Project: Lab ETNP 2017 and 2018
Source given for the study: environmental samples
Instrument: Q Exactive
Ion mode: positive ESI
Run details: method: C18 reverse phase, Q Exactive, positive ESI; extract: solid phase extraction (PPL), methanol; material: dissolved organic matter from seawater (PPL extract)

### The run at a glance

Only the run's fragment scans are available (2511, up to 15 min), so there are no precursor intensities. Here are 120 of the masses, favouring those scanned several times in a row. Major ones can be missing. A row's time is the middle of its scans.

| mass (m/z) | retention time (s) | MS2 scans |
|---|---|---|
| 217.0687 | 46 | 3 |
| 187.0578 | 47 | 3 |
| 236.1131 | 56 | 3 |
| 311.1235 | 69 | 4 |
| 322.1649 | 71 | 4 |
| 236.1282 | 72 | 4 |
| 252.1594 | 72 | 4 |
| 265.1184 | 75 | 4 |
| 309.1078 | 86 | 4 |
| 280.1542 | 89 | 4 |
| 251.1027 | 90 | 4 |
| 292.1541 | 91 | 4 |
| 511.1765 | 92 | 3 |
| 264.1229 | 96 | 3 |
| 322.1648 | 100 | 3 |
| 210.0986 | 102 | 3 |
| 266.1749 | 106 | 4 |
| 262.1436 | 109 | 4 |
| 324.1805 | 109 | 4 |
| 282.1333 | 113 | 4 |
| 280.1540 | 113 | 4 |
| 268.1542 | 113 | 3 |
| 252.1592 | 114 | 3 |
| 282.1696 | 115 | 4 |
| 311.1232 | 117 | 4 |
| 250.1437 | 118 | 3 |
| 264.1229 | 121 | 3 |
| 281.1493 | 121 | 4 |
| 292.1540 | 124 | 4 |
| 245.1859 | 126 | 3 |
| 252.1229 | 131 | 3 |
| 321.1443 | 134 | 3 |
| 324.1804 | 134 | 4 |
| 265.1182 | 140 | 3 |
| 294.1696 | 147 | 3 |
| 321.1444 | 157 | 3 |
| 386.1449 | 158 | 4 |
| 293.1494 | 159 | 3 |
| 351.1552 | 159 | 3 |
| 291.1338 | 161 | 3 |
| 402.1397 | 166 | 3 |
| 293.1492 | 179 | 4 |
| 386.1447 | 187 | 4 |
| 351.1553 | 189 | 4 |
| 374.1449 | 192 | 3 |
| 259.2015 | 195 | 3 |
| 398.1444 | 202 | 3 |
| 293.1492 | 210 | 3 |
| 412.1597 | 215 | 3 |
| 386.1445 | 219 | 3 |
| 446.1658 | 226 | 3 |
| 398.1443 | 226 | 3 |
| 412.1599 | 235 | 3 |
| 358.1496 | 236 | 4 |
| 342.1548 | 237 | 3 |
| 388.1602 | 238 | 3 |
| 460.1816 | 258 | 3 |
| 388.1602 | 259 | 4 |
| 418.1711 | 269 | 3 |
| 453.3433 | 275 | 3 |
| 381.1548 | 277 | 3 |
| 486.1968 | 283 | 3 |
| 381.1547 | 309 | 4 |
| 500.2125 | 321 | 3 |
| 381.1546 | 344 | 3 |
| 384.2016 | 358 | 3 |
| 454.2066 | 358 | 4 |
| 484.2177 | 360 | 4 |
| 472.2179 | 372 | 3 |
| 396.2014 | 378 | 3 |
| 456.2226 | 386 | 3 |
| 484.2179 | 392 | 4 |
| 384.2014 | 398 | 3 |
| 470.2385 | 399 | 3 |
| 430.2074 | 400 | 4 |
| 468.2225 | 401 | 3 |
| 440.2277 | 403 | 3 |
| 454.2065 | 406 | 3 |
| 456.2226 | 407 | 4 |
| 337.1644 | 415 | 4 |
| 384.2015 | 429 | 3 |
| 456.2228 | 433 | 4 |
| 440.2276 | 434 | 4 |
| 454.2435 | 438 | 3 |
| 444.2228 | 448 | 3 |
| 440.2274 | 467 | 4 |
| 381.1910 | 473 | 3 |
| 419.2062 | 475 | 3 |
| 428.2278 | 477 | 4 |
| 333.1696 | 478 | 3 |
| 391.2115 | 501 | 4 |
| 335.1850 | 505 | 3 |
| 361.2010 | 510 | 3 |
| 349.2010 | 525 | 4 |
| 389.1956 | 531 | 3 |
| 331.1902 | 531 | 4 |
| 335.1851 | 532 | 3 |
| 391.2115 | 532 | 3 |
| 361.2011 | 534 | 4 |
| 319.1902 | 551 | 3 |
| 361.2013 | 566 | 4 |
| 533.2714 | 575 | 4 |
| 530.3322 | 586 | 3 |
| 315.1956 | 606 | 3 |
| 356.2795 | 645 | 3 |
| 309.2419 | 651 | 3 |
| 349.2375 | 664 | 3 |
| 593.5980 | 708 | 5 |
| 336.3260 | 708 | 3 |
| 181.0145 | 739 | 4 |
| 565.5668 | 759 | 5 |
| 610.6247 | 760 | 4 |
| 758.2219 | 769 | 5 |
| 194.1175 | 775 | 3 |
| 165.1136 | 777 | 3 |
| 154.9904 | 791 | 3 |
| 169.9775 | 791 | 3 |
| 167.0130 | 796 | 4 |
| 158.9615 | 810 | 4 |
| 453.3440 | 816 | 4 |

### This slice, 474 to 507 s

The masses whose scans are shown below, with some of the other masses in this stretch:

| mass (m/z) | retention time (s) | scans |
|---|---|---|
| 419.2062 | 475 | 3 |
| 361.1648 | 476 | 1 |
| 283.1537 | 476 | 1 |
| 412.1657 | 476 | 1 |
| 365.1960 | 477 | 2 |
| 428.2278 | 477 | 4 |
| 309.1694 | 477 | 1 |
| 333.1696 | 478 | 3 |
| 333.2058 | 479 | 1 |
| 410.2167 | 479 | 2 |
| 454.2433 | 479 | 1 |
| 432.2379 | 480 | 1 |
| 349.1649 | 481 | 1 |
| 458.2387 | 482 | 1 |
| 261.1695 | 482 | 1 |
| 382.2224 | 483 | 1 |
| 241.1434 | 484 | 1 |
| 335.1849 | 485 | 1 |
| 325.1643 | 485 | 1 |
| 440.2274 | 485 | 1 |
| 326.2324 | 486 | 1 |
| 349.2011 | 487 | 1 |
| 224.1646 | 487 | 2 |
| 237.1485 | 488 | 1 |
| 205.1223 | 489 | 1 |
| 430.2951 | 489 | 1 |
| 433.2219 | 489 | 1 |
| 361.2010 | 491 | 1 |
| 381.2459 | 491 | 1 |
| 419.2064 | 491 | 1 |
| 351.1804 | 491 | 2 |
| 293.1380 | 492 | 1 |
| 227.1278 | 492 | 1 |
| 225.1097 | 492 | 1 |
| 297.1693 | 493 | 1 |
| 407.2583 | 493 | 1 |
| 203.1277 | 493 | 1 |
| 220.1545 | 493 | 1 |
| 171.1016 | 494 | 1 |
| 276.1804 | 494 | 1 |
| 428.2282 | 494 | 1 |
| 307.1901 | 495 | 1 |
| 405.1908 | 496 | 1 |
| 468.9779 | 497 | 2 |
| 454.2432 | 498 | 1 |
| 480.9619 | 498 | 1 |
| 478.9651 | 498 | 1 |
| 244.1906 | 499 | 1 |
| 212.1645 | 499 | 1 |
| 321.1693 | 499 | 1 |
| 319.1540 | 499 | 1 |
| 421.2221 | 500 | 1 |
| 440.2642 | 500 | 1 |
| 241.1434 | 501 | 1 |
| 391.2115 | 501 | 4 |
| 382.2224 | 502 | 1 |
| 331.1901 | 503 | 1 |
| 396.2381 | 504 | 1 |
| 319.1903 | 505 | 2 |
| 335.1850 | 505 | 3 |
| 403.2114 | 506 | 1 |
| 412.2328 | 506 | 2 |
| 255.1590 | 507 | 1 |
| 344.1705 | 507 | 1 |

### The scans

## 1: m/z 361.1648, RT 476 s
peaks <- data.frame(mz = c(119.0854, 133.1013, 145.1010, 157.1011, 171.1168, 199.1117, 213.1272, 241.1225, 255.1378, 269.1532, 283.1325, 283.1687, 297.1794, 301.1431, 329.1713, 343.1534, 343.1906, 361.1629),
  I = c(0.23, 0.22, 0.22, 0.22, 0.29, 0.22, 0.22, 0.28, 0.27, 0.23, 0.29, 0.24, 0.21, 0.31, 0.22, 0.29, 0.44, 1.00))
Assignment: Ion formula C20H25O6+; adduct and structure open. Estimated probability 1.00.
Peak assignments: 119.0854 C9H11+ | 133.1013 C10H13+ | 145.1010 C11H13+ | 157.1011 C12H13+ | 171.1168 C13H15+ (loss of C7H10O6) | 199.1117 C14H15O+ (loss of C6H10O5) | 213.1272 C15H17O+ (loss of C5H8O5) | 241.1225 C16H17O2+ (loss of C4H8O4) | 255.1378 C17H19O2+ (loss of C3H6O4) | 269.1532 C18H21O2+ (loss of C2H4O4) | 283.1325 C18H19O3+ (loss of C2H6O3) | 283.1687 C19H23O2+ (loss of CH2O4) | 301.1431 C18H21O4+ (loss of C2H4O2) | 343.1534 C20H23O5+ (loss of H2O) | 361.1629 precursor

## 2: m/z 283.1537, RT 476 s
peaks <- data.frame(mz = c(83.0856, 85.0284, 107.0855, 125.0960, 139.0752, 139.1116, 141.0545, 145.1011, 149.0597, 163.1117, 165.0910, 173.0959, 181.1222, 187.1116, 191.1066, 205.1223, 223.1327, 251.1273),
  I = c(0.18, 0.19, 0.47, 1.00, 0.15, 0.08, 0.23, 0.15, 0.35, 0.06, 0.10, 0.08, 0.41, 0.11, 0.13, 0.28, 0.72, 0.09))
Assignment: Ion C15H23O5+, likely [M+H]+ of C15H22O5; structure open. Estimated probability 0.88.
Peak assignments: 83.0856 C6H11+ | 85.0284 C4H5O2+ (loss of C11H18O3) | 107.0855 C8H11+ (loss of C7H12O5) | 125.0960 C8H13O+ (loss of C7H10O4) | 139.0752 C8H11O2+ (loss of C7H12O3) | 139.1116 C9H15O+ (loss of C6H8O4) | 141.0545 C7H9O3+ (loss of C8H14O2) | 145.1011 C11H13+ (loss of C4H10O5) | 149.0597 C9H9O2+ (loss of C6H14O3) | 163.1117 C11H15O+ (loss of C4H8O4) | 165.0910 C10H13O2+ (loss of C5H10O3) | 173.0959 C12H13O+ | 181.1222 C11H17O2+ (loss of C4H6O3) | 187.1116 C13H15O+ | 191.1066 C12H15O2+ (loss of C3H8O3) | 205.1223 C13H17O2+ (loss of C2H6O3) | 223.1327 C13H19O3+ (loss of C2H4O2) | 251.1273 C14H19O4+ (loss of CH4O)

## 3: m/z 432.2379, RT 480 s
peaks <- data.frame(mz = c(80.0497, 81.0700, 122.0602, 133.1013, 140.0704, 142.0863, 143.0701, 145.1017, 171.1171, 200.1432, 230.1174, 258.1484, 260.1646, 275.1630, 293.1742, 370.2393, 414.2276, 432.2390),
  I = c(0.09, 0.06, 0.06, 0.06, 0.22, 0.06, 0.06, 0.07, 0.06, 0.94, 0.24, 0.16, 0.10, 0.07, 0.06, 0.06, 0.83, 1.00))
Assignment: Ion formula C24H34NO6+; adduct and structure open. Estimated probability 0.91.
Peak assignments: 80.0497 C5H6N+ | 81.0700 C6H9+ | 122.0602 C7H8NO+ | 133.1013 C10H13+ | 140.0704 C7H10NO2+ | 142.0863 C7H12NO2+ | 143.0701 C7H11O3+ | 145.1017 C11H13+ | 171.1171 C13H15+ | 200.1432 C14H18N+ | 230.1174 C14H16NO2+ | 258.1484 C16H20NO2+ (loss of C8H14O4) | 260.1646 C16H22NO2+ (loss of C8H12O4) | 293.1742 C17H25O4+ (loss of C7H9NO2) | 414.2276 C24H32NO5+ (loss of H2O) | 432.2390 precursor

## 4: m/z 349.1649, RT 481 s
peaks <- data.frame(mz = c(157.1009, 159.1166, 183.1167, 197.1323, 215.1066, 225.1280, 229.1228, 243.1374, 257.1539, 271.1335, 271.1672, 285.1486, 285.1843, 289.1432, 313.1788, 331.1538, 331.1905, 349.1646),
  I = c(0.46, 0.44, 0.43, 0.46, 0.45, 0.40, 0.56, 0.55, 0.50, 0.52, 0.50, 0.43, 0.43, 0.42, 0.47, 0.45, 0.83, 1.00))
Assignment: Ion formula C19H25O6+; adduct and structure open. Estimated probability 1.00.
Peak assignments: 157.1009 C12H13+ (loss of C7H12O6) | 159.1166 C12H15+ (loss of C7H10O6) | 183.1167 C14H15+ (loss of C5H10O6) | 197.1323 C15H17+ (loss of C4H8O6) | 215.1066 C14H15O2+ (loss of C5H10O4) | 225.1280 C16H17O+ (loss of C3H8O5) | 229.1228 C15H17O2+ (loss of C4H8O4) | 243.1374 C16H19O2+ (loss of C3H6O4) | 257.1539 C17H21O2+ (loss of C2H4O4) | 271.1335 C17H19O3+ (loss of C2H6O3) | 285.1486 C18H21O3+ (loss of CH2O2 + H2O) | 289.1432 C17H21O4+ (loss of C2H4O2) | 331.1538 C19H23O5+ (loss of H2O) | 349.1646 precursor

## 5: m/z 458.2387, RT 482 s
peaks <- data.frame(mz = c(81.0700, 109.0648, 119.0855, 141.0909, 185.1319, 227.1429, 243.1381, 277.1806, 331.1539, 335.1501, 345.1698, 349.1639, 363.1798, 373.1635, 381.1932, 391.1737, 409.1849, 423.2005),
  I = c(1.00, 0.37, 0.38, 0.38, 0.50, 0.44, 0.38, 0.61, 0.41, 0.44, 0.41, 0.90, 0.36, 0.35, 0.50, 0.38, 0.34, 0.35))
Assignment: Ion C22H36NO9+, likely [M+NH4]+ of C22H32O9; structure open. Estimated probability 0.94.
Peak assignments: 81.0700 C6H9+ | 109.0648 C7H9O+ | 119.0855 C9H11+ | 141.0909 C8H13O2+ | 185.1319 C14H17+ | 227.1429 C16H19O+ | 243.1381 C16H19O2+ | 277.1806 C17H25O3+ (loss of C5H11NO6) | 331.1539 C19H23O5+ | 345.1698 C20H25O5+ | 349.1639 C19H25O6+ | 363.1798 C20H27O6+ | 373.1635 C21H25O6+ | 409.1849 C21H29O8+ | 423.2005 C22H31O8+ (loss of H2O + NH3)

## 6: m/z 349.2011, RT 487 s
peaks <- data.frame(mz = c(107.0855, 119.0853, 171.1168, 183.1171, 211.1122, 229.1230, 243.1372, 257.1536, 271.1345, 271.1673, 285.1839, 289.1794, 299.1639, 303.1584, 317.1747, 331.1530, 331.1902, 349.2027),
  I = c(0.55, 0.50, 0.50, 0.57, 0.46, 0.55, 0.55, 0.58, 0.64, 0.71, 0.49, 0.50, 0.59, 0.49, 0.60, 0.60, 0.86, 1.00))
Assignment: Ion C20H29O5+, likely [M+H]+ of C20H28O5; structure open. Estimated probability 0.83.
Peak assignments: 107.0855 C8H11+ | 119.0853 C9H11+ | 171.1168 C13H15+ (loss of C7H14O5) | 183.1171 C14H15+ (loss of C6H14O5) | 229.1230 C15H17O2+ (loss of C5H12O3) | 243.1372 C16H19O2+ (loss of C4H10O3) | 257.1536 C17H21O2+ (loss of C3H8O3) | 285.1839 C19H25O2+ (loss of CH2O2 + H2O) | 289.1794 C18H25O3+ (loss of C2H4O2) | 299.1639 C19H23O3+ | 303.1584 C18H23O4+ (loss of C2H6O) | 317.1747 C19H25O4+ (loss of CH4O) | 331.1902 C20H27O4+ (loss of H2O) | 349.2027 precursor

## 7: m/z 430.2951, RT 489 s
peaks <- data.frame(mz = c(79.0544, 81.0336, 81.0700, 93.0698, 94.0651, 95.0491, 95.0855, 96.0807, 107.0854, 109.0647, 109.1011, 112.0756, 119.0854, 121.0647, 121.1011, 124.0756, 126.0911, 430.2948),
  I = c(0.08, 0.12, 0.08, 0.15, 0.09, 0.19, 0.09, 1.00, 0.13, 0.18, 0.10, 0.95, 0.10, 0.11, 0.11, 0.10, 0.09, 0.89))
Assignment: Ion formula C26H40NO4+; adduct and structure open. Estimated probability 1.00.
Peak assignments: 79.0544 C6H7+ | 81.0336 C5H5O+ | 81.0700 C6H9+ | 93.0698 C7H9+ | 94.0651 C6H8N+ | 95.0491 C6H7O+ | 95.0855 C7H11+ | 96.0807 C6H10N+ | 107.0854 C8H11+ | 109.0647 C7H9O+ | 109.1011 C8H13+ | 112.0756 C6H10NO+ | 119.0854 C9H11+ | 121.0647 C8H9O+ | 121.1011 C9H13+ | 124.0756 C7H10NO+ | 126.0911 C7H12NO+ | 430.2948 precursor

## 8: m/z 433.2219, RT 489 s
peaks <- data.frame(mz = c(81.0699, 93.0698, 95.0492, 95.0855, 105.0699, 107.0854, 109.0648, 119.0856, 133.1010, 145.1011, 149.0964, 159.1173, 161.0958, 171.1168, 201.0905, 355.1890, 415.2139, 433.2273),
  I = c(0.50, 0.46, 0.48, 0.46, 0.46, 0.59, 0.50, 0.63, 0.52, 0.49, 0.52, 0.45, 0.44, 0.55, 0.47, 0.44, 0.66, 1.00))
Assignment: Best ion formula, uncertain: C24H33O7+. Estimated probability 0.81.
Peak assignments: 81.0699 C6H9+ | 93.0698 C7H9+ | 95.0492 C6H7O+ | 95.0855 C7H11+ | 105.0699 C8H9+ | 107.0854 C8H11+ | 109.0648 C7H9O+ | 119.0856 C9H11+ | 133.1010 C10H13+ | 145.1011 C11H13+ | 149.0964 C10H13O+ | 159.1173 C12H15+ | 161.0958 C11H13O+ | 171.1168 C13H15+ | 201.0905 C13H13O2+

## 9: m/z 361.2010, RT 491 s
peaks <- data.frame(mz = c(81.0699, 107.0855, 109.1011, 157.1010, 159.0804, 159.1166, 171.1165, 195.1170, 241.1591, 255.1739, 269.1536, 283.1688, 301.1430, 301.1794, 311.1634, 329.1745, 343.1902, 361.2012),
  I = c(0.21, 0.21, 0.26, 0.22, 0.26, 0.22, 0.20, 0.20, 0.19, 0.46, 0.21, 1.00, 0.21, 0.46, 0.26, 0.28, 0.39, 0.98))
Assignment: Ion formula C21H29O5+; adduct and structure open. Estimated probability 0.99.
Peak assignments: 81.0699 C6H9+ | 107.0855 C8H11+ | 109.1011 C8H13+ | 157.1010 C12H13+ | 159.0804 C11H11O+ | 159.1166 C12H15+ | 171.1165 C13H15+ (loss of C8H14O5) | 195.1170 C15H15+ (loss of C6H14O5) | 241.1591 C17H21O+ (loss of C4H8O4) | 255.1739 C18H23O+ (loss of C3H6O4) | 269.1536 C18H21O2+ (loss of C3H8O3) | 283.1688 C19H23O2+ (loss of C2H6O3) | 301.1430 C18H21O4+ (loss of C3H8O) | 301.1794 C19H25O3+ (loss of C2H4O2) | 311.1634 C20H23O3+ | 329.1745 C20H25O4+ (loss of CH4O) | 343.1902 C21H27O4+ (loss of H2O) | 361.2012 precursor

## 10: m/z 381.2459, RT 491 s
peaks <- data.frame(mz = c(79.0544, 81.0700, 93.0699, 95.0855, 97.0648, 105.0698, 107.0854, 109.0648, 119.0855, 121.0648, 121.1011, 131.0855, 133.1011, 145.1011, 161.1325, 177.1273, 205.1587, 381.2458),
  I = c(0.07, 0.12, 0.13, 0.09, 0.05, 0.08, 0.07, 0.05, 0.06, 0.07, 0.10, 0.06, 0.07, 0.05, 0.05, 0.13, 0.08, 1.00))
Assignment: Tentative formulas, best first: C22H37O3S+ 0.53. Assuming C22H37O3S+: assigned ions: 205.1587 C14H21O+, 177.1273 C12H17O+, 161.1325 C12H17+, 145.1011 C11H13+, 133.1011 C10H13+, 131.0855 C10H11+, 121.1011 C9H13+, 121.0648 C8H9O+, 119.0855 C9H11+, 109.0648 C7H9O+, 107.0854 C8H11+, 105.0698 C8H9+, 97.0648 C6H9O+, 95.0855 C7H11+, 93.0699 C7H9+, 81.0700 C6H9+, 79.0544 C6H7+.

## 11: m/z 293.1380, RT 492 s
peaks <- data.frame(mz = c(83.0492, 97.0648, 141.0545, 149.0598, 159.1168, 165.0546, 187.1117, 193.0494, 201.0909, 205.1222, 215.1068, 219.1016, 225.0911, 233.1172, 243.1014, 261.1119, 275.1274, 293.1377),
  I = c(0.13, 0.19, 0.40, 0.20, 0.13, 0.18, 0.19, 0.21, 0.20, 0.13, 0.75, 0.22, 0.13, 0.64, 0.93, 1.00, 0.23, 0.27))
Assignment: Ion formula C16H21O5+; adduct and structure open. Estimated probability 1.00.
Peak assignments: 83.0492 C5H7O+ | 97.0648 C6H9O+ (loss of C10H12O4) | 141.0545 C7H9O3+ (loss of C9H12O2) | 149.0598 C9H9O2+ (loss of C7H12O3) | 159.1168 C12H15+ (loss of C4H6O5) | 165.0546 C9H9O3+ (loss of C7H12O2) | 187.1117 C13H15O+ (loss of C3H6O4) | 193.0494 C10H9O4+ (loss of C6H12O) | 201.0909 C13H13O2+ (loss of C3H8O3) | 205.1222 C13H17O2+ (loss of C3H4O3) | 215.1068 C14H15O2+ (loss of C2H6O3) | 219.1016 C13H15O3+ (loss of C3H6O2) | 225.0911 C15H13O2+ | 233.1172 C14H17O3+ (loss of C2H4O2) | 243.1014 C15H15O3+ | 261.1119 C15H17O4+ (loss of CH4O) | 275.1274 C16H19O4+ (loss of H2O) | 293.1377 precursor

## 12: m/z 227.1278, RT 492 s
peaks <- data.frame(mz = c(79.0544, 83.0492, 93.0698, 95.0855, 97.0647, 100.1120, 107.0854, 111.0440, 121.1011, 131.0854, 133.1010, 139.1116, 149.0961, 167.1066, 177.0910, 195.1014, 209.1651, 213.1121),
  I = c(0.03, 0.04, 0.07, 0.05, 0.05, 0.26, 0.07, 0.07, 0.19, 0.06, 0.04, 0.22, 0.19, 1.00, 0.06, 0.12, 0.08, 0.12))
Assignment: Ion C12H19O4+, likely [M+H]+ of C12H18O4; structure open. Estimated probability 0.98.
Peak assignments: 93.0698 C7H9+ (loss of C5H10O4) | 95.0855 C7H11+ (loss of C5H8O4) | 97.0647 C6H9O+ (loss of C6H10O3) | 107.0854 C8H11+ (loss of C4H8O4) | 111.0440 C6H7O2+ (loss of C6H12O2) | 121.1011 C9H13+ (loss of C3H6O4) | 131.0854 C10H11+ | 133.1010 C10H13+ (loss of C2H6O4) | 139.1116 C9H15O+ (loss of C3H4O3) | 149.0961 C10H13O+ (loss of C2H6O3) | 167.1066 C10H15O2+ (loss of C2H4O2) | 177.0910 C11H13O2+ | 195.1014 C11H15O3+ (loss of CH4O) | 213.1121 C11H17O4+ (loss of CH2)

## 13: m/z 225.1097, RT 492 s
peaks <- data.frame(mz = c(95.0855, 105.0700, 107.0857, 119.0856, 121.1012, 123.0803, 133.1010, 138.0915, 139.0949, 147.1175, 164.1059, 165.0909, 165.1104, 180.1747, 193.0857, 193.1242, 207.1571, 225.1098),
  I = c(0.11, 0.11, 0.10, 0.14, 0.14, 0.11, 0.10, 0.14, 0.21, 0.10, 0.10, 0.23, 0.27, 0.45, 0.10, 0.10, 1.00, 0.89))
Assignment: Best ion formula, uncertain: C10H18NaO4+.

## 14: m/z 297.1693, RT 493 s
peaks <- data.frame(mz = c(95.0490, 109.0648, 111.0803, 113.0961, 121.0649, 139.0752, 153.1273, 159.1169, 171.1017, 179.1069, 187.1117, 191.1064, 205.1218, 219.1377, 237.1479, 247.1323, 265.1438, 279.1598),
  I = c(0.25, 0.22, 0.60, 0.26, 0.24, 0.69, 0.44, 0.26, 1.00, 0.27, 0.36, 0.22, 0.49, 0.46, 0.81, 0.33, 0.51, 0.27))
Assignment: Ion formula C16H25O5+; adduct and structure open. Estimated probability 1.00.
Peak assignments: 95.0490 C6H7O+ | 109.0648 C7H9O+ (loss of C9H16O4) | 111.0803 C7H11O+ (loss of C9H14O4) | 113.0961 C7H13O+ (loss of C9H12O4) | 121.0649 C8H9O+ (loss of C8H16O4) | 139.0752 C8H11O2+ (loss of C8H14O3) | 153.1273 C10H17O+ (loss of C6H8O4) | 159.1169 C12H15+ (loss of C4H10O5) | 171.1017 C9H15O3+ (loss of C7H10O2) | 179.1069 C11H15O2+ (loss of C5H10O3) | 187.1117 C13H15O+ | 191.1064 C12H15O2+ (loss of C4H10O3) | 205.1218 C13H17O2+ (loss of C3H8O3) | 219.1377 C14H19O2+ (loss of C2H6O3) | 237.1479 C14H21O3+ (loss of C2H4O2) | 247.1323 C15H19O3+ | 265.1438 C15H21O4+ (loss of CH4O) | 279.1598 C16H23O4+ (loss of H2O)

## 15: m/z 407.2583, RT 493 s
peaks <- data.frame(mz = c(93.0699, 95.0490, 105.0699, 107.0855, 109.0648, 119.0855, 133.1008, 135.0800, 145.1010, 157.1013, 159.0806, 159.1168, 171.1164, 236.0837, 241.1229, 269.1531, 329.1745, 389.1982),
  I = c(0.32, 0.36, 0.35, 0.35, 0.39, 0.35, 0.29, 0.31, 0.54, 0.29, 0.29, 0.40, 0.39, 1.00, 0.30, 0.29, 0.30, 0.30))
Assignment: Tentative formulas, best first: C27H35O3+ 0.84. Assuming C27H35O3+: assigned ions: 269.1531 C18H21O2+, 241.1229 C16H17O2+, 171.1164 C13H15+, 159.1168 C12H15+, 159.0806 C11H11O+, 157.1013 C12H13+, 145.1010 C11H13+, 135.0800 C9H11O+, 133.1008 C10H13+, 119.0855 C9H11+, 109.0648 C7H9O+, 107.0855 C8H11+, 105.0699 C8H9+, 95.0490 C6H7O+, 93.0699 C7H9+.

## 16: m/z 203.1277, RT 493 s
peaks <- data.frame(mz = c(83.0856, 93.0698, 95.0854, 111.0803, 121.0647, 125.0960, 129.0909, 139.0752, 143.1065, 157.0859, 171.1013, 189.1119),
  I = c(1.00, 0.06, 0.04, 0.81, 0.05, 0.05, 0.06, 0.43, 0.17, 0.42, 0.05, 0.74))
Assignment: Ion C10H19O4+, likely [M+H]+ of C10H18O4; structure open. Estimated probability 0.99.
Structure candidates for C10H18O4 [M+H]+, most likely first: 8-ethoxy-8-oxooctanoic acid, CCOC(=O)CCCCCCC(=O)O, p=0.18 | Dimethyl suberate, COC(=O)CCCCCCC(=O)OC, p=0.13 | Sebacic acid, O=C(O)CCCCCCCCC(=O)O, p=0.09 | COC(=O)CCCCCCCC(=O)O, p=0.08 | not listed, p=0.52
Peak assignments: 83.0856 C6H11+ (loss of C4H8O4) | 93.0698 C7H9+ | 111.0803 C7H11O+ (loss of C3H8O3) | 121.0647 C8H9O+ | 125.0960 C8H13O+ (loss of C2H6O3) | 129.0909 C7H13O2+ (loss of C3H6O2) | 139.0752 C8H11O2+ | 143.1065 C8H15O2+ (loss of C2H4O2) | 157.0859 C8H13O3+ (loss of C2H6O) | 171.1013 C9H15O3+ (loss of CH4O) | 189.1119 C9H17O4+ (loss of CH2)

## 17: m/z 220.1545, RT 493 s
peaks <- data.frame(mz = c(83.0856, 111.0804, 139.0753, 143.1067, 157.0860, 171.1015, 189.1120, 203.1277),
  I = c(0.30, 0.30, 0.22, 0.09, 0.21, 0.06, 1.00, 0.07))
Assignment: Comes out with scan 16, and the two masses fit one molecule, C10H18O4, as [M+H]+ there and [M+NH4]+ here. So this ion is probably C10H22NO4+.
Structure candidates for C10H18O4 [M+NH4]+, most likely first: Dimethyl suberate, COC(=O)CCCCCCC(=O)OC, p=0.43 | COC(=O)CCCCCCCC(=O)O, p=0.04 | Sebacic acid, O=C(O)CCCCCCCCC(=O)O, p=0.03 | not listed, p=0.50
Peak assignments: 83.0856 C6H11+ (loss of C4H11NO4) | 111.0804 C7H11O+ | 139.0753 C8H11O2+ | 143.1067 C8H15O2+ (loss of C2H7NO2) | 157.0860 C8H13O3+ | 171.1015 C9H15O3+ | 189.1120 C9H17O4+ (loss of CH5N) | 203.1277 C10H19O4+ (loss of NH3)

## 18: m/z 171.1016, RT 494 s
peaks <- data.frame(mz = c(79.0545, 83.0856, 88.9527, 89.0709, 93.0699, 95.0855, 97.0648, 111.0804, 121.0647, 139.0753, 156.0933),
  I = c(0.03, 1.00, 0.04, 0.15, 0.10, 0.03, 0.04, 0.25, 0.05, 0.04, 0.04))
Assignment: Ion formula C9H15O3+; adduct and structure open. Estimated probability 1.00.
Peak assignments: 83.0856 C6H11+ (loss of C3H4O3) | 93.0699 C7H9+ (loss of C2H6O3) | 97.0648 C6H9O+ (loss of C3H6O2) | 111.0804 C7H11O+ (loss of C2H4O2) | 121.0647 C8H9O+

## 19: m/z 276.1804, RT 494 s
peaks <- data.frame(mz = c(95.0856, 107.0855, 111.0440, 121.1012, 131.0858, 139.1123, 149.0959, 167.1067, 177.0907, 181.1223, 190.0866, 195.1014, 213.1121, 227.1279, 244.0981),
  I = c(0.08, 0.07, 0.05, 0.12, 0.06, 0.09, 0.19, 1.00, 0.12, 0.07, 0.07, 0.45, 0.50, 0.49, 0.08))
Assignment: Ion C13H26NO5+, likely [M+NH4]+ of C13H22O5; structure open. Estimated probability 0.99.
Structure candidates for C13H22O5 [M+NH4]+, most likely first: dimethyl 4-oxoundecanedioate, COC(=O)CCCCCCC(=O)CCC(=O)OC, p=0.43 | dimethyl 6-oxoundecanedioate, COC(=O)CCCCC(=O)CCCCC(=O)OC, p=0.09 | dimethyl 5-oxoundecanedioate, COC(=O)CCCCCC(=O)CCCC(=O)OC, p=0.06 | dimethyl 2-(4-oxobutyl)heptanedioate, COC(=O)CCCCC(CCCC=O)C(=O)OC, p=0.06 | not listed, p=0.36
Peak assignments: 95.0856 C7H11+ (loss of C6H15NO5) | 107.0855 C8H11+ | 111.0440 C6H7O2+ | 121.1012 C9H13+ | 131.0858 C10H11+ | 139.1123 C9H15O+ (loss of C4H11NO4) | 149.0959 C10H13O+ | 167.1067 C10H15O2+ | 177.0907 C11H13O2+ | 181.1223 C11H17O2+ | 195.1014 C11H15O3+ | 213.1121 C11H17O4+ | 227.1279 C12H19O4+

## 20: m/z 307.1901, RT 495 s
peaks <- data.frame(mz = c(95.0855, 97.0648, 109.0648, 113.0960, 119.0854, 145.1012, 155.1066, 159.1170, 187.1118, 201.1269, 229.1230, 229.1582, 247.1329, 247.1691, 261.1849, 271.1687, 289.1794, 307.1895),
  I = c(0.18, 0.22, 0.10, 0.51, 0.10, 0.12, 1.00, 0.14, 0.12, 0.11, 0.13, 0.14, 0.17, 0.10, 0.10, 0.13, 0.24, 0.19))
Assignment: Ion formula C18H27O4+; adduct and structure open. Estimated probability 1.00.
Peak assignments: 95.0855 C7H11+ | 97.0648 C6H9O+ | 109.0648 C7H9O+ (loss of C11H18O3) | 113.0960 C7H13O+ (loss of C11H14O3) | 119.0854 C9H11+ (loss of C9H16O4) | 145.1012 C11H13+ (loss of C7H14O4) | 155.1066 C9H15O2+ (loss of C9H12O2) | 159.1170 C12H15+ (loss of C6H12O4) | 187.1118 C13H15O+ (loss of C5H12O3) | 201.1269 C14H17O+ (loss of C4H10O3) | 229.1230 C15H17O2+ | 229.1582 C16H21O+ (loss of C2H6O3) | 247.1329 C15H19O3+ (loss of C3H8O) | 247.1691 C16H23O2+ (loss of C2H4O2) | 261.1849 C17H25O2+ (loss of CH2O2) | 271.1687 C18H23O2+ (loss of 2 H2O) | 289.1794 C18H25O3+ (loss of H2O) | 307.1895 precursor

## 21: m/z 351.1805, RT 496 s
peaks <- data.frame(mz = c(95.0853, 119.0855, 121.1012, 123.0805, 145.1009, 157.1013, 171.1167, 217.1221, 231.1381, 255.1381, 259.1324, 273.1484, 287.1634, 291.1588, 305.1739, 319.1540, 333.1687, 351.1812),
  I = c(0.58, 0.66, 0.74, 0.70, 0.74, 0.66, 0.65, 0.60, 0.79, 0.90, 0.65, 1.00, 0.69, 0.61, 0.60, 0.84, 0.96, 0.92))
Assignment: Ion formula C19H27O6+; adduct and structure open. Estimated probability 1.00.
Peak assignments: 95.0853 C7H11+ | 119.0855 C9H11+ | 121.1012 C9H13+ | 123.0805 C8H11O+ | 145.1009 C11H13+ | 157.1013 C12H13+ (loss of C7H14O6) | 171.1167 C13H15+ (loss of C6H12O6) | 217.1221 C14H17O2+ (loss of C5H10O4) | 231.1381 C15H19O2+ (loss of C4H8O4) | 255.1381 C17H19O2+ | 259.1324 C16H19O3+ (loss of C3H8O3) | 273.1484 C17H21O3+ (loss of C2H6O3) | 287.1634 C18H23O3+ (loss of CH2O2 + H2O) | 291.1588 C17H23O4+ (loss of C2H4O2) | 305.1739 C18H25O4+ (loss of CH2O2) | 319.1540 C18H23O5+ (loss of CH4O) | 333.1687 C19H25O5+ (loss of H2O) | 351.1812 precursor

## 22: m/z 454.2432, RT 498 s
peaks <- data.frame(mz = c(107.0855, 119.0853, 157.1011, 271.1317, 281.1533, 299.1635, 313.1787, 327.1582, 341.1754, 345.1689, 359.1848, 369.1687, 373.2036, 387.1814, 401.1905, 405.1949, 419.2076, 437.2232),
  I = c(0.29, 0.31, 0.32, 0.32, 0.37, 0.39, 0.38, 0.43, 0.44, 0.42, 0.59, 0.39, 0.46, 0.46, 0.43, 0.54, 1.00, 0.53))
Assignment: Ion C23H36NO8+, likely [M+NH4]+ of C23H32O8; structure open. Estimated probability 0.95.
Peak assignments: 107.0855 C8H11+ | 119.0853 C9H11+ | 157.1011 C12H13+ | 313.1787 C20H25O3+ | 327.1582 C20H23O4+ | 341.1754 C21H25O4+ | 345.1689 C20H25O5+ | 359.1848 C21H27O5+ | 369.1687 C22H25O5+

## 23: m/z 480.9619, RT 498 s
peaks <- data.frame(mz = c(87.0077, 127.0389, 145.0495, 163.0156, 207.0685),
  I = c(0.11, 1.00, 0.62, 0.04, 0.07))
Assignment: By mass alone: 145.0495 C6H9O4+, 127.0389 C6H7O3+, 87.0077 C3H3O3+.

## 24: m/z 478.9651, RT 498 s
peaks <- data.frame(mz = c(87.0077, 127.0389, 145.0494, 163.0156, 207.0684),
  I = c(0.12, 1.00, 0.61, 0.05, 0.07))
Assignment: By mass alone: 145.0494 C6H9O4+, 127.0389 C6H7O3+, 87.0077 C3H3O3+.

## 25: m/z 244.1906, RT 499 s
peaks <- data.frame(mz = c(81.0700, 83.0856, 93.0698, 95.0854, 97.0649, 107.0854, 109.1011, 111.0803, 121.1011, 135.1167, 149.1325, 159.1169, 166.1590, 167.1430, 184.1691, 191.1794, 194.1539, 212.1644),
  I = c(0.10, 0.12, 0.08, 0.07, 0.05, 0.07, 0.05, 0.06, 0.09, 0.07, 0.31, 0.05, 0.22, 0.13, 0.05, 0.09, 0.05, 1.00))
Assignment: Ion C13H26NO3+, likely [M+H]+ of C13H25NO3; structure open. Estimated probability 0.99. Likely class: Fatty Acyls.
Peak assignments: 81.0700 C6H9+ (loss of C7H17NO3) | 83.0856 C6H11+ (loss of C7H15NO3) | 93.0698 C7H9+ | 95.0854 C7H11+ (loss of C6H15NO3) | 97.0649 C6H9O+ (loss of C7H17NO2) | 107.0854 C8H11+ | 109.1011 C8H13+ (loss of C5H13NO3) | 111.0803 C7H11O+ (loss of C6H15NO2) | 121.1011 C9H13+ | 135.1167 C10H15+ | 149.1325 C11H17+ | 159.1169 C12H15+ | 166.1590 C11H20N+ (loss of C2H6O3) | 167.1430 C11H19O+ (loss of C2H7NO2) | 184.1691 C11H22NO+ (loss of C2H4O2) | 194.1539 C12H20NO+ | 212.1644 C12H22NO2+ (loss of CH4O)

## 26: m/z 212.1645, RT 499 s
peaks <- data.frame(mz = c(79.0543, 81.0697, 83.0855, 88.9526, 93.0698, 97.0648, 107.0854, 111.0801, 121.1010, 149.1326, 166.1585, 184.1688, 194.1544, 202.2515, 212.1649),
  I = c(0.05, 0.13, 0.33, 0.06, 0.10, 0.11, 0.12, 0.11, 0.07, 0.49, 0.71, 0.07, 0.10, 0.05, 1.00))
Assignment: Ion formula C12H22NO2+; adduct and structure open. Estimated probability 1.00.
Peak assignments: 79.0543 C6H7+ (loss of C6H15NO2) | 81.0697 C6H9+ (loss of C6H13NO2) | 83.0855 C6H11+ (loss of C6H11NO2) | 93.0698 C7H9+ (loss of C5H13NO2) | 97.0648 C6H9O+ (loss of C6H13NO) | 107.0854 C8H11+ (loss of C4H11NO2) | 111.0801 C7H11O+ (loss of C5H11NO) | 121.1010 C9H13+ (loss of C3H9NO2) | 149.1326 C11H17+ (loss of CH5NO2) | 166.1585 C11H20N+ (loss of CH2O2) | 184.1688 C11H22NO+ (loss of CO) | 194.1544 C12H20NO+ (loss of H2O) | 212.1649 precursor

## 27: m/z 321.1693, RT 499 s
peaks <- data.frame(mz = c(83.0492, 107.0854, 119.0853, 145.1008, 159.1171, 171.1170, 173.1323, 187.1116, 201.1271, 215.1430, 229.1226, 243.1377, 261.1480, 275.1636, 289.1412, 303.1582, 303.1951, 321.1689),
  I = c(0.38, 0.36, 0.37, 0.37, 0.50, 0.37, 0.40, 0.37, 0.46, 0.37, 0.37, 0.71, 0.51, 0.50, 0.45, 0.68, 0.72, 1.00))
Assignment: Ion C18H25O5+, likely [M+H]+ of C18H24O5; structure open. Estimated probability 0.86.
Peak assignments: 83.0492 C5H7O+ | 107.0854 C8H11+ | 119.0853 C9H11+ | 145.1008 C11H13+ (loss of C7H12O5) | 159.1171 C12H15+ (loss of C6H10O5) | 171.1170 C13H15+ (loss of C5H10O5) | 173.1323 C13H17+ (loss of C5H8O5) | 187.1116 C13H15O+ (loss of C5H10O4) | 201.1271 C14H17O+ (loss of C4H8O4) | 215.1430 C15H19O+ (loss of C3H6O4) | 229.1226 C15H17O2+ (loss of C3H8O3) | 243.1377 C16H19O2+ (loss of C2H6O3) | 261.1480 C16H21O3+ (loss of C2H4O2) | 275.1636 C17H23O3+ (loss of CH2O2) | 303.1582 C18H23O4+ (loss of H2O) | 321.1689 precursor

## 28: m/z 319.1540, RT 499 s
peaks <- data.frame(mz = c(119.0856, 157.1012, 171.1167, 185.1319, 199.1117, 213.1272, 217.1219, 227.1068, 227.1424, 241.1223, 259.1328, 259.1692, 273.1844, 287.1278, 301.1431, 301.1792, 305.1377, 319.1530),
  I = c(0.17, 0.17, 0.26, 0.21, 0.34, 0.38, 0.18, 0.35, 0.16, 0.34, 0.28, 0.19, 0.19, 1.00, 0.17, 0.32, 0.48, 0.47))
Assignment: Ion formula C18H23O5+; adduct and structure open. Estimated probability 1.00.
Peak assignments: 119.0856 C9H11+ | 157.1012 C12H13+ (loss of C6H10O5) | 171.1167 C13H15+ (loss of C5H8O5) | 185.1319 C14H17+ (loss of C4H6O5) | 199.1117 C14H15O+ (loss of C4H8O4) | 213.1272 C15H17O+ (loss of C3H6O4) | 217.1219 C14H17O2+ (loss of C4H6O3) | 227.1068 C15H15O2+ (loss of C3H8O3) | 227.1424 C16H19O+ (loss of C2H4O4) | 241.1223 C16H17O2+ (loss of C2H6O3) | 259.1328 C16H19O3+ (loss of C2H4O2) | 287.1278 C17H19O4+ (loss of CH4O) | 301.1431 C18H21O4+ (loss of H2O) | 305.1377 C17H21O5+ (loss of CH2) | 319.1530 precursor

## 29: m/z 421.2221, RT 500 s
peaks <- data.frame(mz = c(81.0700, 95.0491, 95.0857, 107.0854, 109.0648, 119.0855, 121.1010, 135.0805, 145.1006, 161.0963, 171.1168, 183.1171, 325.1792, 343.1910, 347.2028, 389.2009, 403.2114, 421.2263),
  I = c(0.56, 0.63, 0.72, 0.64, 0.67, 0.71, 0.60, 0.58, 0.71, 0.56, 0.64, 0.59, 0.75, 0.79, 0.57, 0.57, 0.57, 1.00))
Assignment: Ion formula C23H33O7+; adduct and structure open. Estimated probability 1.00.
Peak assignments: 81.0700 C6H9+ | 95.0491 C6H7O+ | 95.0857 C7H11+ | 107.0854 C8H11+ | 109.0648 C7H9O+ | 119.0855 C9H11+ | 121.1010 C9H13+ | 135.0805 C9H11O+ | 145.1006 C11H13+ | 161.0963 C11H13O+ | 171.1168 C13H15+ | 183.1171 C14H15+ | 325.1792 C21H25O3+ | 343.1910 C21H27O4+ (loss of C2H6O3) | 403.2114 C23H31O6+ (loss of H2O) | 421.2263 precursor

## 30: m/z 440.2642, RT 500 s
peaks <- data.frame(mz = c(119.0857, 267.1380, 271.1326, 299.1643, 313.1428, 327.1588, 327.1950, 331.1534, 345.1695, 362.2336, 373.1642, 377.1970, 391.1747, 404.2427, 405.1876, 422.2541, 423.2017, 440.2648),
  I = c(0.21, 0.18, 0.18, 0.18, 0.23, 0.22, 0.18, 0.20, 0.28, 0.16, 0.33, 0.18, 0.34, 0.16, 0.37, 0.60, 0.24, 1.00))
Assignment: Best ion formula, uncertain: C23H38NO7+. Another ion of the same compound would help confirm this.

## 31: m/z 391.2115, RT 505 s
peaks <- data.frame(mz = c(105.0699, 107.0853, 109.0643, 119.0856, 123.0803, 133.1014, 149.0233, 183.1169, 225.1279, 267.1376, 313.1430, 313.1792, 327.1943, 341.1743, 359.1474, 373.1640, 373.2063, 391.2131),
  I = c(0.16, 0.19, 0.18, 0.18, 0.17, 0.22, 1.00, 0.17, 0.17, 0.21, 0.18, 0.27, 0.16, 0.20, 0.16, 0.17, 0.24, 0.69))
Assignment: Ion C22H31O6+, likely [M+H]+ of C22H30O6; structure open. Estimated probability 0.85.
Structure candidates for C22H30O6 [M+H]+, most likely first: Neoquassin, COC1=CC(C)C2CC3OC(O)CC4C(C)=C(OC)C(=O)C(C2(C)C1=O)C34C, p=0.47 | not listed, p=0.53
Peak assignments: 105.0699 C8H9+ | 107.0853 C8H11+ | 109.0643 C7H9O+ | 119.0856 C9H11+ | 123.0803 C8H11O+ | 133.1014 C10H13+ | 149.0233 C8H5O3+ | 183.1169 C14H15+ | 225.1279 C16H17O+ (loss of C6H14O5) | 313.1430 C19H21O4+ | 313.1792 C20H25O3+ (loss of C2H6O3) | 341.1743 C21H25O4+ | 391.2131 precursor

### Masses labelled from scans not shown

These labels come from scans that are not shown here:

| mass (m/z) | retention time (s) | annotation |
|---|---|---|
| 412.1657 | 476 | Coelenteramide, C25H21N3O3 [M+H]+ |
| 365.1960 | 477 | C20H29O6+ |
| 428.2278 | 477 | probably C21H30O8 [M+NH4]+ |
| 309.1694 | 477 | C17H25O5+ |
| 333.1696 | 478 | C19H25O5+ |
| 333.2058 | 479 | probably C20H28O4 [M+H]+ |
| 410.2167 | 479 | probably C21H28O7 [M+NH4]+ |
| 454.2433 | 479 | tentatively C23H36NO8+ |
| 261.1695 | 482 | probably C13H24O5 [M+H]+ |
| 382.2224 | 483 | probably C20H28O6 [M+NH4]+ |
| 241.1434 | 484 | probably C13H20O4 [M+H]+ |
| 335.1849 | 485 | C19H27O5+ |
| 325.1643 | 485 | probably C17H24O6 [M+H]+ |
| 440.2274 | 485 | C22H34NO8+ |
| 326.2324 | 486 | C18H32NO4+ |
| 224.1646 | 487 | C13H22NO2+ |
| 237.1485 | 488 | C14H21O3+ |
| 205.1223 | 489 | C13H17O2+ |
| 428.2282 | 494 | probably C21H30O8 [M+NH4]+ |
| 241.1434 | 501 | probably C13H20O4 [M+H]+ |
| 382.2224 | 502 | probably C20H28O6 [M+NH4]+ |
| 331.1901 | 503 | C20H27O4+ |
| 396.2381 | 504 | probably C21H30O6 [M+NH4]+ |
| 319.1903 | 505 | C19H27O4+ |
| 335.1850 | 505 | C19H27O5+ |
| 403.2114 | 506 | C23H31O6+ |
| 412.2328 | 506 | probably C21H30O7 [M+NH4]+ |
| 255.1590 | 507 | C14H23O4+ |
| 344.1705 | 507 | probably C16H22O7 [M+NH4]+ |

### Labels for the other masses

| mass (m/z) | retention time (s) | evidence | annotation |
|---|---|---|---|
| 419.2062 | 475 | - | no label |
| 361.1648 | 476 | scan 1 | C20H25O6+ |
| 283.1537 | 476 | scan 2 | probably C15H22O5 [M+H]+ |
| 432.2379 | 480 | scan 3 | C24H34NO6+ |
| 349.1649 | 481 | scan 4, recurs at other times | C19H25O6+ (perhaps background, or a peak's tail) |
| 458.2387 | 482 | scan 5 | probably C22H32O9 [M+NH4]+ |
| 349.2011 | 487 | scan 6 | probably C20H28O5 [M+H]+ |
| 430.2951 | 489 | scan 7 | C26H40NO4+ |
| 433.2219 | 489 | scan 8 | tentatively C24H33O7+ |
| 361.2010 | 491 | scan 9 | C21H29O5+ |
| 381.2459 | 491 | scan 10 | no label |
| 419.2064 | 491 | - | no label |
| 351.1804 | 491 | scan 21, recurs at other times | C19H27O6+ (perhaps background, or a peak's tail) |
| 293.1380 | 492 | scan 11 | C16H21O5+ |
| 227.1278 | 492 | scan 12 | probably C12H18O4 [M+H]+ |
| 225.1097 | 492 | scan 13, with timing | probably [M+Na]+ of the molecule that gives 203.1277 (C10H18O4) |
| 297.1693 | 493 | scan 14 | C16H25O5+ |
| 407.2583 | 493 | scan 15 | no label |
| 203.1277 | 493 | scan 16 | probably C10H18O4 [M+H]+ |
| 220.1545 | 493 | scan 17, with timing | probably [M+NH4]+ of the molecule that gives 203.1277 (C10H18O4) |
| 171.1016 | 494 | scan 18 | C9H15O3+ |
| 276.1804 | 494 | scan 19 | probably C13H22O5 [M+NH4]+ |
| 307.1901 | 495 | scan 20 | C18H27O4+ |
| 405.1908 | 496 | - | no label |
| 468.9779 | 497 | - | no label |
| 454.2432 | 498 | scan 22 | probably C23H32O8 [M+NH4]+ |
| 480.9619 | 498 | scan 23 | no label |
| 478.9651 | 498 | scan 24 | no label |
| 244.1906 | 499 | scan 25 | probably C13H25NO3 [M+H]+ |
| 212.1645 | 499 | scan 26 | C12H22NO2+ |
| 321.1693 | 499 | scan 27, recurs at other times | probably C18H24O5 [M+H]+ (perhaps background, or a peak's tail) |
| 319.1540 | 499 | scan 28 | C18H23O5+ |
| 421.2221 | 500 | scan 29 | C23H33O7+ |
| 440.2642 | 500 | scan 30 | tentatively C23H38NO7+ |
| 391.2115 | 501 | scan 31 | probably C22H30O6 [M+H]+ |

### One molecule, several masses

- At 493 s, 3 masses probably come from one molecule, C10H18O4: 203.1277 [M+H]+, 225.1097 [M+Na]+ and 220.1545 [M+NH4]+.